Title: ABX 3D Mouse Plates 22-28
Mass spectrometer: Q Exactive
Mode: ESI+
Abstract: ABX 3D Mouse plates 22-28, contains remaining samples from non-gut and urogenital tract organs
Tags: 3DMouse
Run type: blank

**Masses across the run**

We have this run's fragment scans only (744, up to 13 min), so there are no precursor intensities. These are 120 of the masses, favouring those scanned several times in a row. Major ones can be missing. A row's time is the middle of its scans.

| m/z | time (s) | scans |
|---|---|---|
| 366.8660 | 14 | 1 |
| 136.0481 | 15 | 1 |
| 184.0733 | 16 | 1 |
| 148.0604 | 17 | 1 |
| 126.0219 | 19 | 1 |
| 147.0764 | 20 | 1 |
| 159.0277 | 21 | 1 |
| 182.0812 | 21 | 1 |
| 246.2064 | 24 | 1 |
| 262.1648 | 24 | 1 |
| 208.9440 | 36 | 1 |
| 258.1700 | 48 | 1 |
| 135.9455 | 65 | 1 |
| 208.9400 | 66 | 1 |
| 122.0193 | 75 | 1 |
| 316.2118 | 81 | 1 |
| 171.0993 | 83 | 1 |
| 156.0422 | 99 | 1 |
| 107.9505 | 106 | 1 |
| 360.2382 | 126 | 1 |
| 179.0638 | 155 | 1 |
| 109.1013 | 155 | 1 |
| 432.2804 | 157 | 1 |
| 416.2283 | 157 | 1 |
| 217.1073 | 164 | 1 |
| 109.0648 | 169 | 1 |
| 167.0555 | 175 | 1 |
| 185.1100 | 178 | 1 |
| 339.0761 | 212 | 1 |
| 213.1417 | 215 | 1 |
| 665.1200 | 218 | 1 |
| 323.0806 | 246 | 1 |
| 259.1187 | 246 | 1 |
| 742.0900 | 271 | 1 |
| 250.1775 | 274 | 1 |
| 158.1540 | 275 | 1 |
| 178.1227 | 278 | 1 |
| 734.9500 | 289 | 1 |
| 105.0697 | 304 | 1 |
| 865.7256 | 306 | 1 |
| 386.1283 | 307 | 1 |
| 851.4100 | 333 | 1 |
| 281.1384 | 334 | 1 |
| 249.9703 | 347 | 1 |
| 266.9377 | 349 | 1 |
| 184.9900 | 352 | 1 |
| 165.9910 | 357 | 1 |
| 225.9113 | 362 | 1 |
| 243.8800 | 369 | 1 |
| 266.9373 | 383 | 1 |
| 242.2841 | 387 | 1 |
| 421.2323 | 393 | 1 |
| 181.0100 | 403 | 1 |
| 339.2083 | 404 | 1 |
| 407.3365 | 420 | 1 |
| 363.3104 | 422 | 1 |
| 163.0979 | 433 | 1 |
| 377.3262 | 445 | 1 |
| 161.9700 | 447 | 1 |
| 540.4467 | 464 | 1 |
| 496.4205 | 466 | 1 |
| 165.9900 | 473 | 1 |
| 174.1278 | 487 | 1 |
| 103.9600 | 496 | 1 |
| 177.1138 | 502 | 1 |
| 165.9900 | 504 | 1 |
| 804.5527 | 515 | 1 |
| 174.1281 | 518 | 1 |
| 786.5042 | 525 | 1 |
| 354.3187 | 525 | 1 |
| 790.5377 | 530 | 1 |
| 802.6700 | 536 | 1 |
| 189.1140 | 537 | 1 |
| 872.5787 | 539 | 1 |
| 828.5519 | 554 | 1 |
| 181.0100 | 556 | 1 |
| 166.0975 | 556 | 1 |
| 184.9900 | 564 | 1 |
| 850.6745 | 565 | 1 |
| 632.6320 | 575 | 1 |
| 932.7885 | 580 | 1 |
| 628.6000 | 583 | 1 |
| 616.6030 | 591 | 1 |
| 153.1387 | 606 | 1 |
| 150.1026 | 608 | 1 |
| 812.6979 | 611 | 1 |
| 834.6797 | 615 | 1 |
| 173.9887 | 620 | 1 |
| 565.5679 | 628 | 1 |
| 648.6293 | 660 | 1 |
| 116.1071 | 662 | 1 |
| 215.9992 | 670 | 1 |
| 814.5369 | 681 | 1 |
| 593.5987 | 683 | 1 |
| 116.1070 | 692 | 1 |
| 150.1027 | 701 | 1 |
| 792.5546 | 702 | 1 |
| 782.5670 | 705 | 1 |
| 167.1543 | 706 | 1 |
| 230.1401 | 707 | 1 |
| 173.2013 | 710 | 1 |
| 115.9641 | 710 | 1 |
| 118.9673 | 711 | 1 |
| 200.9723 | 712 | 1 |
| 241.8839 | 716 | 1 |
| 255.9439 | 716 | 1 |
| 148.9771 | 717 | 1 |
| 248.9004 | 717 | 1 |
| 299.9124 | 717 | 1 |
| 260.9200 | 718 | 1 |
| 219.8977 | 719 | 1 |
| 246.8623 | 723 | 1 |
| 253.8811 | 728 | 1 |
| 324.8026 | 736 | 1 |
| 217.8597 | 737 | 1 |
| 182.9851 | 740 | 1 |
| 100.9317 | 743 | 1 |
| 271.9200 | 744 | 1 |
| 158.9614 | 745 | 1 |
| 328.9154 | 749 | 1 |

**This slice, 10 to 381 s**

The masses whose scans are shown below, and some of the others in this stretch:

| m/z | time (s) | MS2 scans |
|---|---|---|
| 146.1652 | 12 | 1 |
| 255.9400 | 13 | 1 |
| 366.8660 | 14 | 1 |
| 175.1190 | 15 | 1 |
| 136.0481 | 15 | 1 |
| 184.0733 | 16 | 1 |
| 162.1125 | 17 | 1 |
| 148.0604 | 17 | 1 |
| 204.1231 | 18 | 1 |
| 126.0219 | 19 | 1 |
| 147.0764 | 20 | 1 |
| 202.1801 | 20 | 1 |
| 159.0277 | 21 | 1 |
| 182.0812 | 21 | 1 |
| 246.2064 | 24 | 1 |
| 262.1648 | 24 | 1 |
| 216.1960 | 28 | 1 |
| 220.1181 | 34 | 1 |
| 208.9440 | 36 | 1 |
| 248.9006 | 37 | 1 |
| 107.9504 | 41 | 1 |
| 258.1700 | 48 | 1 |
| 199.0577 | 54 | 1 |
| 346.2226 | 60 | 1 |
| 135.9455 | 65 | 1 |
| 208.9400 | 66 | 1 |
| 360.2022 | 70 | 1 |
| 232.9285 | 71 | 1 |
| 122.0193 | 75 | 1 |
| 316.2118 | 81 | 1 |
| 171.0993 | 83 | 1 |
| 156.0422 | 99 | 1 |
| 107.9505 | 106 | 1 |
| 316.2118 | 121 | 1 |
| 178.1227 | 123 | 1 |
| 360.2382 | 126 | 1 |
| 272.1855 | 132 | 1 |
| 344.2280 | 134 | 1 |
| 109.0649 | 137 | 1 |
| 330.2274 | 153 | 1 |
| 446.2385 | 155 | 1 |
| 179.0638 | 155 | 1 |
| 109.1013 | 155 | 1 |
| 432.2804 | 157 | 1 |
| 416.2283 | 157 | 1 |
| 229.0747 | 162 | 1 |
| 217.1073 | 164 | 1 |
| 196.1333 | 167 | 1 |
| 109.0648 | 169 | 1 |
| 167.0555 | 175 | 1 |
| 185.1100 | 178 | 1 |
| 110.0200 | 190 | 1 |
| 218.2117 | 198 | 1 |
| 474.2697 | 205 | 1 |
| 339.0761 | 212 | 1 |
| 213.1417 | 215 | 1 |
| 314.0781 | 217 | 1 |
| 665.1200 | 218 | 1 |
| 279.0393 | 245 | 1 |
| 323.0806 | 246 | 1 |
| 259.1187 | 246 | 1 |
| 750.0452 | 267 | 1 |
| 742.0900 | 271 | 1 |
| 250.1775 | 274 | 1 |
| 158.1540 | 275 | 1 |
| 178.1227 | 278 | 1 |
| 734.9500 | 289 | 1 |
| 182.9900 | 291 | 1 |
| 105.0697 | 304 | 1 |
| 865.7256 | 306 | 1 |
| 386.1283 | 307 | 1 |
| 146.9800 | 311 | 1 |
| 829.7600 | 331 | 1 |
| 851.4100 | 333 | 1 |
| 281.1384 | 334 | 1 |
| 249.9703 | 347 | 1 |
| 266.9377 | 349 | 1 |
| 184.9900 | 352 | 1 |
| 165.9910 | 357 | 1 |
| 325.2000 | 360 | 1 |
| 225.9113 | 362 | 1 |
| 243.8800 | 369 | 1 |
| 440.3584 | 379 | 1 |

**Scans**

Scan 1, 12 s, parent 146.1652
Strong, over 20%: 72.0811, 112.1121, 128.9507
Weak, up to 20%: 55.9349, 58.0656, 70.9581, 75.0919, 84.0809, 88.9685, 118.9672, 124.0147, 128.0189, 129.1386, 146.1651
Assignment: [M+H]+ of C7H19N3: spermidine, NCCCCNCCCN. Likely class: Organonitrogen compounds.
Peak assignments: 146.1651 precursor | 129.1386 C7H17N2+ (NH3 lost) | 75.0919 C3H11N2+ (C4H9N lost) | 72.0811 C4H10N+ (piece *CCCCN) | 58.0656 C3H8N+ (C4H12N2 lost)
Structure candidates for C7H19N3 [M+H]+, most likely first: spermidine, NCCCCNCCCN, p=91% | something else, p=9%

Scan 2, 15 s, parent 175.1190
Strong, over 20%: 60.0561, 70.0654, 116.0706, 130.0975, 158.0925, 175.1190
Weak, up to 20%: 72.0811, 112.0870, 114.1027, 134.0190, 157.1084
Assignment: Level 2: Arginine | C6H14N4O2 | [M+H]+ | N=C(N)NCCCC(N)C(=O)O.
Peak assignments: 175.1190 precursor | 158.0925 C6H12N3O2+ (NH3 lost) | 157.1084 C6H13N4O+ (H2O lost) | 130.0975 C5H12N3O+ (CH3NO lost) | 116.0706 C5H10NO2+ (piece *CCCC(N)C(=O)O) | 114.1027 C5H12N3+ (CH3NO2 lost) | 112.0870 C5H10N3+ (CH5NO2 lost) | 72.0811 C4H10N+ | 70.0654 C4H8N+

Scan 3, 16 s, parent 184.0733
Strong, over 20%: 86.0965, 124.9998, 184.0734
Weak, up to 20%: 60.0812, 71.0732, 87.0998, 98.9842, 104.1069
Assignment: Phosphocholine, C5H15NO4P, [M]+, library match (level 2). SMILES [N+](C)(C)(C)CCOP(=O)(O)O.
Peak assignments: 184.0734 precursor | 124.9998 C2H6O4P+ (C3H9N lost) | 104.1069 C5H14NO+ choline | 98.9842 H4O4P+ (C5H11N lost) | 86.0965 C5H12N+ (H3PO4 lost) | 60.0812 C3H10N+ protonated trimethylamine

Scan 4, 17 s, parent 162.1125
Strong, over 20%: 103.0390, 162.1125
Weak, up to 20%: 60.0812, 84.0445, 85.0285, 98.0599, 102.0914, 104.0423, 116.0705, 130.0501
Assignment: Ion formula C7H16NO3+; adduct and structure open.
Peak assignments: 162.1125 precursor | 116.0705 C5H10NO2+ (C2H6O lost) | 103.0390 C4H7O3+ (C3H9N lost) | 102.0914 C5H12NO+ (C2H4O2 lost) | 85.0285 C4H5O2+ | 84.0445 C4H6NO+ | 60.0812 C3H10N+

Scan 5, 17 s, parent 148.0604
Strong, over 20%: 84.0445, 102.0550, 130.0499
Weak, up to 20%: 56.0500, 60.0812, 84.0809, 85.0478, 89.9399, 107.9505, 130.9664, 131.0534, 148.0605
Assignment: [M+H]+, C5H9NO4, NC(CCC(=O)O)C(=O)O, glutamic acid [level 2].
Peak assignments: 148.0605 precursor | 130.0499 C5H8NO3+ (H2O lost) | 102.0550 C4H8NO2+ (CH2O2 lost) | 84.0445 C4H6NO+ (CH2O2 + H2O lost) | 56.0500 C3H6N+ (C2H4O4 lost)

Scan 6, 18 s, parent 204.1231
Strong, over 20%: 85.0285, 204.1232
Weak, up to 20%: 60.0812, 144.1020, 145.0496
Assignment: Ion formula C9H18NO4+; adduct and structure open. Likely class: Carboxylic acids and derivatives.
Peak assignments: 204.1232 precursor | 145.0496 C6H9O4+ (C3H9N lost) | 85.0285 C4H5O2+ | 60.0812 C3H10N+

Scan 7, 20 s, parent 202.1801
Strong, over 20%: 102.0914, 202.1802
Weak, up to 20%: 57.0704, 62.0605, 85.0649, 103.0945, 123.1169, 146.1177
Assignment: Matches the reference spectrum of 4-Hydroxy-1-(2-hydroxyethyl)-2,2,6,6-tetramethylpiperidine. Formula C11H23NO2, ion [M+H]+, structure CC1(C)CC(O)CC(C)(C)N1CCO.
Peak assignments: 202.1802 precursor | 146.1177 C7H16NO2+ (C4H8 lost) | 123.1169 C9H15+ | 102.0914 C5H12NO+ | 85.0649 C5H9O+ | 62.0605 C2H8NO+

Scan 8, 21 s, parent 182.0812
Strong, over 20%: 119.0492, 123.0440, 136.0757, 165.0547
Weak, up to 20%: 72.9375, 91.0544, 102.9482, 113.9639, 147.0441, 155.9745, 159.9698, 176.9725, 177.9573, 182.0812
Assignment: Tyrosine, C9H11NO3, [M+H]+, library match (level 2). SMILES c1(CC(N)C(=O)O)ccc(O)cc1.
Peak assignments: 182.0812 precursor | 165.0547 C9H9O3+ (NH3 lost) | 147.0441 C9H7O2+ (H2O + NH3 lost) | 136.0757 C8H10NO+ (CH2O2 lost) | 123.0440 C7H7O2+ (C2H5NO lost) | 119.0492 C8H7O+ (CH5NO2 lost) | 91.0544 C7H7+ (C2H5NO3 lost)

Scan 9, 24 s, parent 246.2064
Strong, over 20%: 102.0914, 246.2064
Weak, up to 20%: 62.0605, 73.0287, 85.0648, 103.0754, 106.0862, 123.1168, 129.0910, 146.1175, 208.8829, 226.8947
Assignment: Ion formula C13H28NO3+; adduct and structure open.
Peak assignments: 246.2064 precursor | 146.1175 C7H16NO2+ | 123.1168 C9H15+ | 106.0862 C4H12NO2+ | 102.0914 C5H12NO+ | 73.0287 C3H5O2+ | 62.0605 C2H8NO+

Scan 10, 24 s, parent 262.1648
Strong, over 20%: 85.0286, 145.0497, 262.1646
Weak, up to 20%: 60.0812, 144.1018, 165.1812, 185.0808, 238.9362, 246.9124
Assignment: CAR 5:0;O, C12H23NO5, [M+H]+; acylcarnitine by its class-specific fragments.
Peak assignments: 262.1646 precursor | 145.0497 C6H9O4+ | 85.0286 C4H5O2+ | 60.0812 C3H10N+

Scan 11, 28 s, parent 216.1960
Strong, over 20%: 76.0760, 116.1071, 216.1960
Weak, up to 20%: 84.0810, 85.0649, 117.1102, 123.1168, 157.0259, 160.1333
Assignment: Ion formula C12H26NO2+; adduct and structure open.
Peak assignments: 216.1960 precursor | 123.1168 C9H15+ | 116.1071 C6H14NO+ | 85.0649 C5H9O+ | 76.0760 C3H10NO+

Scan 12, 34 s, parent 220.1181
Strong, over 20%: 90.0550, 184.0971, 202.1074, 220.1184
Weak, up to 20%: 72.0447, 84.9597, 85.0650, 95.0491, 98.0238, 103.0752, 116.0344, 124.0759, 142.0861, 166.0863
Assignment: Level 2: pantothenic acid | C9H17NO5 | [M+H]+ | CC(C)(CO)C(O)C(=O)NCCC(=O)O. Belongs to Organooxygen compounds.
Peak assignments: 220.1184 precursor | 202.1074 C9H16NO4+ (H2O lost) | 184.0971 C9H14NO3+ (2 H2O lost) | 166.0863 C9H12NO2+ (3 H2O lost) | 142.0861 C7H12NO2+ (C2H6O3 lost) | 124.0759 C7H10NO+ | 116.0344 C4H6NO3+ (piece *C(=O)NCCC(=O)O) | 103.0752 C5H11O2+ (piece *C(O)C(C)(C)CO) | 98.0238 C4H4NO2+ | 95.0491 C6H7O+ | 90.0550 C3H8NO2+ | 85.0650 C5H9O+ | 72.0447 C3H6NO+

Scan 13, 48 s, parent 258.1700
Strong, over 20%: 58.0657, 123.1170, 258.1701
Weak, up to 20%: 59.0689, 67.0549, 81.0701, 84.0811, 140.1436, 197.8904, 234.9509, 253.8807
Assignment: Ion C13H24NO4+, likely [M+H]+ of C13H23NO4; structure open.
Peak assignments: 258.1701 precursor | 140.1436 C9H18N+ | 123.1170 C9H15+ | 84.0811 C5H10N+ | 81.0701 C6H9+ | 58.0657 C3H8N+
Structure candidates for C13H23NO4 [M+H]+, most likely first: 4-oxo-4-(2,2,6,6-tetramethylpiperidin-4-yl)oxybutanoic acid, CC1(C)CC(OC(=O)CCC(=O)O)CC(C)(C)N1, p=39% | COC(=O)CC(=O)OC1CC(C)(C)NC(C)(C)C1, p=7% | something else, p=54%

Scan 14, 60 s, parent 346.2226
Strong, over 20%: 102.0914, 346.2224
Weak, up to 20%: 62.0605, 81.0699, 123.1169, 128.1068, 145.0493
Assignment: Ion formula C17H32NO6+; adduct and structure open.
Peak assignments: 346.2224 precursor | 145.0493 C6H9O4+ | 123.1169 C9H15+ | 102.0914 C5H12NO+ | 81.0699 C6H9+

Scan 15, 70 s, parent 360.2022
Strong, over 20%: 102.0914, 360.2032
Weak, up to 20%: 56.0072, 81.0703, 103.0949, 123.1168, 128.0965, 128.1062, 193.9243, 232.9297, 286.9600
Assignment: Ion C17H30NO7+, likely [M+H]+ of C17H29NO7; structure open.
Peak assignments: 360.2032 precursor | 128.1062 C7H14NO+ | 123.1168 C9H15+ | 102.0914 C5H12NO+ | 81.0703 C6H9+
Structure candidates for C17H29NO7 [M+H]+, most likely first: CC1(C)CC(OC(=O)CC(CC(=O)O)C(=O)O)CC(C)(C)N1CCO (in silico), p=13% | something else, p=87%

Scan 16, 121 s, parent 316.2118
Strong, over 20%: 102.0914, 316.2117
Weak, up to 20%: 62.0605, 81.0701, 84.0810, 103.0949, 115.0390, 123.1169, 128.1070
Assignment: Ion C16H30NO5+, likely [M+H]+ of C16H29NO5; structure open.
Peak assignments: 316.2117 precursor | 123.1169 C9H15+ | 115.0390 C5H7O3+ | 102.0914 C5H12NO+ | 81.0701 C6H9+ | 62.0605 C2H8NO+
Structure candidates for C16H29NO5 [M+H]+, most likely first: COC(=O)CCC(=O)OCCN1C(C)(C)CC(O)CC1(C)C, p=11% | CC1(C)CC(OC(=O)CCCC(=O)O)CC(C)(C)N1CCO (in silico), p=3% | COC(=O)CCC(=O)OC1CC(C)(C)N(CCO)C(C)(C)C1 (in silico), p=3% | something else, p=83%

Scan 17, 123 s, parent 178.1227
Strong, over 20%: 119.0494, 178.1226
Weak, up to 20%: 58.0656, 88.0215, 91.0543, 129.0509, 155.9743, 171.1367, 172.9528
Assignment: Ion formula C11H16NO+; adduct and structure open.
Peak assignments: 178.1226 precursor | 119.0494 C8H7O+ (C3H9N lost) | 91.0543 C7H7+ (C4H9NO lost) | 58.0656 C3H8N+
Structure candidates for C11H16NO [M]+, most likely first: (3-formylphenyl)methyl-trimethylazanium, C[N+](C)(C)Cc1cccc(C=O)c1, p=28% | (2-formylphenyl)methyl-trimethylazanium, C[N+](C)(C)Cc1ccccc1C=O, p=27% | trimethyl(phenacyl)azanium, C[N+](C)(C)CC(=O)c1ccccc1, p=16% | (4-formylphenyl)methyl-trimethylazanium, C[N+](C)(C)Cc1ccc(C=O)cc1, p=4% | something else, p=25%

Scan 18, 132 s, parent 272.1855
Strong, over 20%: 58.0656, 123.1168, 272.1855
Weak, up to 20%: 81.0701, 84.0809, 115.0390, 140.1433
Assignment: Ion formula C14H26NO4+; adduct and structure open.
Peak assignments: 272.1855 precursor | 140.1433 C9H18N+ | 123.1168 C9H15+ | 115.0390 C5H7O3+ | 84.0809 C5H10N+ | 81.0701 C6H9+ | 58.0656 C3H8N+

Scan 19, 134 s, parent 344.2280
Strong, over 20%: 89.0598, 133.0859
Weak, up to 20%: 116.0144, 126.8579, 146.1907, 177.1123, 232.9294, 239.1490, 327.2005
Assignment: [M+NH4]+ of C14H30O8: heptaethylene glycol, OCCOCCOCCOCCOCCOCCOCCO. Likely class: Organooxygen compounds.
Peak assignments: 327.2005 C14H31O8+ (NH3 lost) | 177.1123 C8H17O4+ (piece *CCOCCOCCOCCO) | 133.0859 C6H13O3+ (piece *CCOCCOCCO) | 89.0598 C4H9O2+ (piece *CCOCCO)
Structure candidates for C14H30O8 [M+NH4]+, most likely first: heptaethylene glycol, OCCOCCOCCOCCOCCOCCOCCO, p=95% | something else, p=5%

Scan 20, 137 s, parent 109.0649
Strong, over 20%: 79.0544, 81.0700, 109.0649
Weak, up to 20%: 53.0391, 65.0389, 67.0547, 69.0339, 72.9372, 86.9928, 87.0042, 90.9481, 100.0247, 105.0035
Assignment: Ion formula C7H9O+; adduct and structure open.
Peak assignments: 109.0649 precursor | 81.0700 C6H9+ (CO lost) | 79.0544 C6H7+ (CH2O lost) | 69.0339 C4H5O+ (C3H4 lost) | 67.0547 C5H7+ (C2H2O lost) | 53.0391 C4H5+ (C3H4O lost)

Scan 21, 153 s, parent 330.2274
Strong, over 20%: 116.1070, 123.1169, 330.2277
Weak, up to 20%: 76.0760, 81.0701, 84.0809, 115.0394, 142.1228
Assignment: Ion C17H32NO5+, likely [M+H]+ of C17H31NO5; structure open. Likely class: Fatty Acyls.
Peak assignments: 330.2277 precursor | 142.1228 C8H16NO+ | 123.1169 C9H15+ | 116.1070 C6H14NO+ | 115.0394 C5H7O3+ | 84.0809 C5H10N+ | 81.0701 C6H9+ | 76.0760 C3H10NO+
Structure candidates for C17H31NO5 [M+H]+, most likely first: COCCN1C(C)(C)CC(OC(=O)CCCC(=O)O)CC1(C)C (in silico), p=9% | COCCN1C(C)(C)CC(OC(=O)CCC(=O)OC)CC1(C)C (in silico), p=6% | something else, p=85%

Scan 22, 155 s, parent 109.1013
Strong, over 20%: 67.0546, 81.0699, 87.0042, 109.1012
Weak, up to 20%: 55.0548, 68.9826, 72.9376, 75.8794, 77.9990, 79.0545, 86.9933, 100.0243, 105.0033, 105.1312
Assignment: Ion formula C8H13+; adduct and structure open.
Peak assignments: 109.1012 precursor | 81.0699 C6H9+ (C2H4 lost) | 79.0545 C6H7+ (C2H6 lost) | 67.0546 C5H7+ (C3H6 lost)

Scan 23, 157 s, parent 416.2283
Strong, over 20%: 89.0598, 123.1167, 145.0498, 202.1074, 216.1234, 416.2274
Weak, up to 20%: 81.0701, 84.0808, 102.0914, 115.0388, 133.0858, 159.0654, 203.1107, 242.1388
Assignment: Ion C20H34NO8+, likely [M+H]+ of C20H33NO8; structure open.
Peak assignments: 416.2274 precursor | 216.1234 C10H18NO4+ | 202.1074 C9H16NO4+ | 159.0654 C7H11O4+ | 145.0498 C6H9O4+ | 133.0858 C6H13O3+ | 123.1167 C9H15+ | 115.0388 C5H7O3+ | 102.0914 C5H12NO+ | 89.0598 C4H9O2+ | 84.0808 C5H10N+ | 81.0701 C6H9+

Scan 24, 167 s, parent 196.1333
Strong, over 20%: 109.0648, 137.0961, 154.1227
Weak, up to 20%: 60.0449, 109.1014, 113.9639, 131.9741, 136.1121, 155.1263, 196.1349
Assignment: Ion formula C11H18NO2+; adduct and structure open.
Peak assignments: 196.1349 precursor | 154.1227 C9H16NO+ (C2H2O lost) | 137.0961 C9H13O+ (C2H5NO lost) | 136.1121 C9H14N+ (C2H4O2 lost) | 109.1014 C8H13+ (C3H5NO2 lost) | 109.0648 C7H9O+ (C4H9NO lost) | 60.0449 C2H6NO+

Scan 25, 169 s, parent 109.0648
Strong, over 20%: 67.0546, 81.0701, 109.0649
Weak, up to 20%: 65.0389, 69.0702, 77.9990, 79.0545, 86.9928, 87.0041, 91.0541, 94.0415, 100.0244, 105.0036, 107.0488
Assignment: Ion formula C7H9O+; adduct and structure open.
Peak assignments: 109.0649 precursor | 94.0415 C6H6O+• | 91.0541 C7H7+ (H2O lost) | 81.0701 C6H9+ (CO lost) | 79.0545 C6H7+ (CH2O lost) | 67.0546 C5H7+ (C2H2O lost) | 65.0389 C5H5+ (C2H4O lost)

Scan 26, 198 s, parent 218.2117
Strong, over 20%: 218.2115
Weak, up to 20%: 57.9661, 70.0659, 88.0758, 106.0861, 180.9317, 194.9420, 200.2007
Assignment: Ion formula C12H28NO2+; adduct and structure open.
Peak assignments: 218.2115 precursor | 200.2007 C12H26NO+ (H2O lost)

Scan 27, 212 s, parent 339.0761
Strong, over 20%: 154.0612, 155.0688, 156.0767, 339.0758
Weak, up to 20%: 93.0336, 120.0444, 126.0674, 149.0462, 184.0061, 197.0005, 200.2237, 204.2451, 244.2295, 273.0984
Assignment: Ion C13H15N4O5S+, likely [M+H]+ of C13H14N4O5S; structure open. Likely class: Benzene and substituted derivatives.
Peak assignments: 339.0758 precursor | 273.0984 C13H13N4O3+ (H2O2S lost) | 184.0061 C7H6NO3S+ | 156.0767 C6H10N3O2+ | 155.0688 C6H9N3O2+• | 154.0612 C6H8N3O2+ | 149.0462 C6H5N4O+ | 120.0444 C7H6NO+ | 93.0336 C6H5O+
Structure candidates for C13H14N4O5S [M+H]+, most likely first: COc1cc(NS(=O)(=O)c2ccc(NC=O)cc2)nc(OC)n1, p=48% | COc1cc(OC)nc(NS(=O)(=O)c2ccc(NC=O)cc2)n1 (in silico), p=7% | something else, p=45%

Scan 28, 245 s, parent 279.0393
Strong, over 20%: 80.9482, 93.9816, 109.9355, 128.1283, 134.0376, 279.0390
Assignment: Reads as inorganic or metal-containing ion.

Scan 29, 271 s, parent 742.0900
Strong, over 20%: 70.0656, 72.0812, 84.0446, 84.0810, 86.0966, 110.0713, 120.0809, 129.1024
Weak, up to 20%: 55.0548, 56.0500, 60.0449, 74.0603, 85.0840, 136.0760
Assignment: No confident formula. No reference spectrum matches.

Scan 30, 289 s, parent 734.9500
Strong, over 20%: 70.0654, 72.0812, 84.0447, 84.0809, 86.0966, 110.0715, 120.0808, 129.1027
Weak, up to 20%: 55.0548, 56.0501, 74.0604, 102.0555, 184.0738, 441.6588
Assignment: No confident formula. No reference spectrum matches.

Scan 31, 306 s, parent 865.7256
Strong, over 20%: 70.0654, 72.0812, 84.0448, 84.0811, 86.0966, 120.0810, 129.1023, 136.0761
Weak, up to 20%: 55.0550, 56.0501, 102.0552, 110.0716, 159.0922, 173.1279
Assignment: No confident formula. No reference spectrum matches.

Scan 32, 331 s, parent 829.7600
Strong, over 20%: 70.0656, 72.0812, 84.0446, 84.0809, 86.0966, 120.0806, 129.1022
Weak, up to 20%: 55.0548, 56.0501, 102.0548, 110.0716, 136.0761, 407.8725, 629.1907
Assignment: No confident formula. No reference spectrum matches.

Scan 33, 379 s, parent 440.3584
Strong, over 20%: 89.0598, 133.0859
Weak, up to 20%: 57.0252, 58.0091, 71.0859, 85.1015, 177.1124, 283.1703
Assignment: [M+NH4]+ of C22H46O7; a weak lead is CCCCCCCCCCOCCOCCOCCOCCOCCOCCO or something close to it.
Peak assignments: 177.1124 C8H17O4+ | 133.0859 C6H13O3+ | 89.0598 C4H9O2+ | 85.1015 C6H13+ | 71.0859 C5H11+

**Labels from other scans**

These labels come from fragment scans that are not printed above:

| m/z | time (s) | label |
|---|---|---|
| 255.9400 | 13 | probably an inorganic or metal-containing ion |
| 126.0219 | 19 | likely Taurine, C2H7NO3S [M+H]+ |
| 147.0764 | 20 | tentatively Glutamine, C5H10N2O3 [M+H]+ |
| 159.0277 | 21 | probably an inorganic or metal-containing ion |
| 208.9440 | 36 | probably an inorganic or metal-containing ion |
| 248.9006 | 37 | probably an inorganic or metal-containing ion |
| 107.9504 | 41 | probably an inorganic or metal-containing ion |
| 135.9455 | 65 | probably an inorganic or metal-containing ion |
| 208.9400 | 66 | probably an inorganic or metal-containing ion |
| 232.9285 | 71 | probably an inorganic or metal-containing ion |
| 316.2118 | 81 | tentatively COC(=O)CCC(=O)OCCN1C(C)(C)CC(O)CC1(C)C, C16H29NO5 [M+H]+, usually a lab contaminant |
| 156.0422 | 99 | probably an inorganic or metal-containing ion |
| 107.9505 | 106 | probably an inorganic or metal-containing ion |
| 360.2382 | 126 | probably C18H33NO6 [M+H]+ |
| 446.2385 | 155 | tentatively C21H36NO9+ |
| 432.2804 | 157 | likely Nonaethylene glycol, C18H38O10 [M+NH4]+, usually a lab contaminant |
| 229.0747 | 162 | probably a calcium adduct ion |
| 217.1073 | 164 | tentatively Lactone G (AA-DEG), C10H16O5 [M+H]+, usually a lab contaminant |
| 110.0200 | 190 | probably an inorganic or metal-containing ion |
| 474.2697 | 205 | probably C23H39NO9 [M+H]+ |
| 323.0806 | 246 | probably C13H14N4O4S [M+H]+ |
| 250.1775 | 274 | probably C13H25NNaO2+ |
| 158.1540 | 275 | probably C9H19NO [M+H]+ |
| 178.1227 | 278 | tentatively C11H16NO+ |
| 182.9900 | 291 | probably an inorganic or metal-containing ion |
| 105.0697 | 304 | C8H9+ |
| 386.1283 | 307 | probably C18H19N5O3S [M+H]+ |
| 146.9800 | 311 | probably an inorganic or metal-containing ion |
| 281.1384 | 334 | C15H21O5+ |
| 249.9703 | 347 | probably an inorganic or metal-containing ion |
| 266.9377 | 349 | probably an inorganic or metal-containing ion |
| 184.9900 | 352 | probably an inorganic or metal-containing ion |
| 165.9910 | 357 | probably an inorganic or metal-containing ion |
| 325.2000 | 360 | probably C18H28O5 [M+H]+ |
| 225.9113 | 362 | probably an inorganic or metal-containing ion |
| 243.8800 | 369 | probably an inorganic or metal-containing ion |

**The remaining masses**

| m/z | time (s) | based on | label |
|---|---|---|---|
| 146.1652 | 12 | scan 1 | spermidine, C7H19N3 [M+H]+ |
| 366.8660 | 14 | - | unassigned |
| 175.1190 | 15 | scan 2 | putatively Arginine, C6H14N4O2 [M+H]+ |
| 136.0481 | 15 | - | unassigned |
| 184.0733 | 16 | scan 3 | putatively Phosphocholine, C5H15NO4P [M]+ |
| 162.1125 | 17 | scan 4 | C7H16NO3+ |
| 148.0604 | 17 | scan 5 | putatively glutamic acid, C5H9NO4 [M+H]+ |
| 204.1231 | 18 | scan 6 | C9H18NO4+ |
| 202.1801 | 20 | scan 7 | putatively 4-Hydroxy-1-(2-hydroxyethyl)-2,2,6,6-tetramethylpiperidine, C11H23NO2 [M+H]+, usually a lab contaminant |
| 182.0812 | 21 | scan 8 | putatively Tyrosine, C9H11NO3 [M+H]+ |
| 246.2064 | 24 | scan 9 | C13H28NO3+ |
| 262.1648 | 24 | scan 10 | CAR 5:0;O, C12H23NO5 [M+H]+ |
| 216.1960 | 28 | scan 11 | C12H26NO2+ |
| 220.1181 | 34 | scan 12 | putatively pantothenic acid, C9H17NO5 [M+H]+ |
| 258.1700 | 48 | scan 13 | probably C13H23NO4 [M+H]+ |
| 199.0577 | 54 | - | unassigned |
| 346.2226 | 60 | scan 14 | C17H32NO6+ |
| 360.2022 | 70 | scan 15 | probably C17H29NO7 [M+H]+ |
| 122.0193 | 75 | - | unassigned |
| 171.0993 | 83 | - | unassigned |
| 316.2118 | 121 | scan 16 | probably C16H29NO5 [M+H]+ |
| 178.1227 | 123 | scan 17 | C11H16NO+ |
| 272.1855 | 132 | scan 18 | C14H26NO4+ |
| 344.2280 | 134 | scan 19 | heptaethylene glycol, C14H30O8 [M+NH4]+, usually a lab contaminant |
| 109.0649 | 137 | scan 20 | C7H9O+ |
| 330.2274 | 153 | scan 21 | probably C17H31NO5 [M+H]+ |
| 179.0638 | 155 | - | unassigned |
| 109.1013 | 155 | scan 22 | C8H13+ |
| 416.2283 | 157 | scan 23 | probably C20H33NO8 [M+H]+ |
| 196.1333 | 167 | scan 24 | C11H18NO2+ |
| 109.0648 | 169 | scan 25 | C7H9O+ |
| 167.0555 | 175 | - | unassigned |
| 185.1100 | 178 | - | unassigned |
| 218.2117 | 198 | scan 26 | C12H28NO2+ |
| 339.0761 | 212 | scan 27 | probably C13H14N4O5S [M+H]+ |
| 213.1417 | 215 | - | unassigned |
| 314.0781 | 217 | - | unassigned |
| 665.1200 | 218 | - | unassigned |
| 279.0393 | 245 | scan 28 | probably an inorganic or metal-containing ion |
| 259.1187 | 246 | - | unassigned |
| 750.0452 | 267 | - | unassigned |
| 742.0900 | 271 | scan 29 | unassigned |
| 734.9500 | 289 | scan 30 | unassigned |
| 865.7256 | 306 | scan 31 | unassigned |
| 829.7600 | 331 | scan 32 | unassigned |
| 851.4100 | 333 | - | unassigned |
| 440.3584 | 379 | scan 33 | tentatively CCCCCCCCCCOCCOCCOCCOCCOCCOCCO or an isomer, C22H46O7 [M+NH4]+, usually a lab contaminant |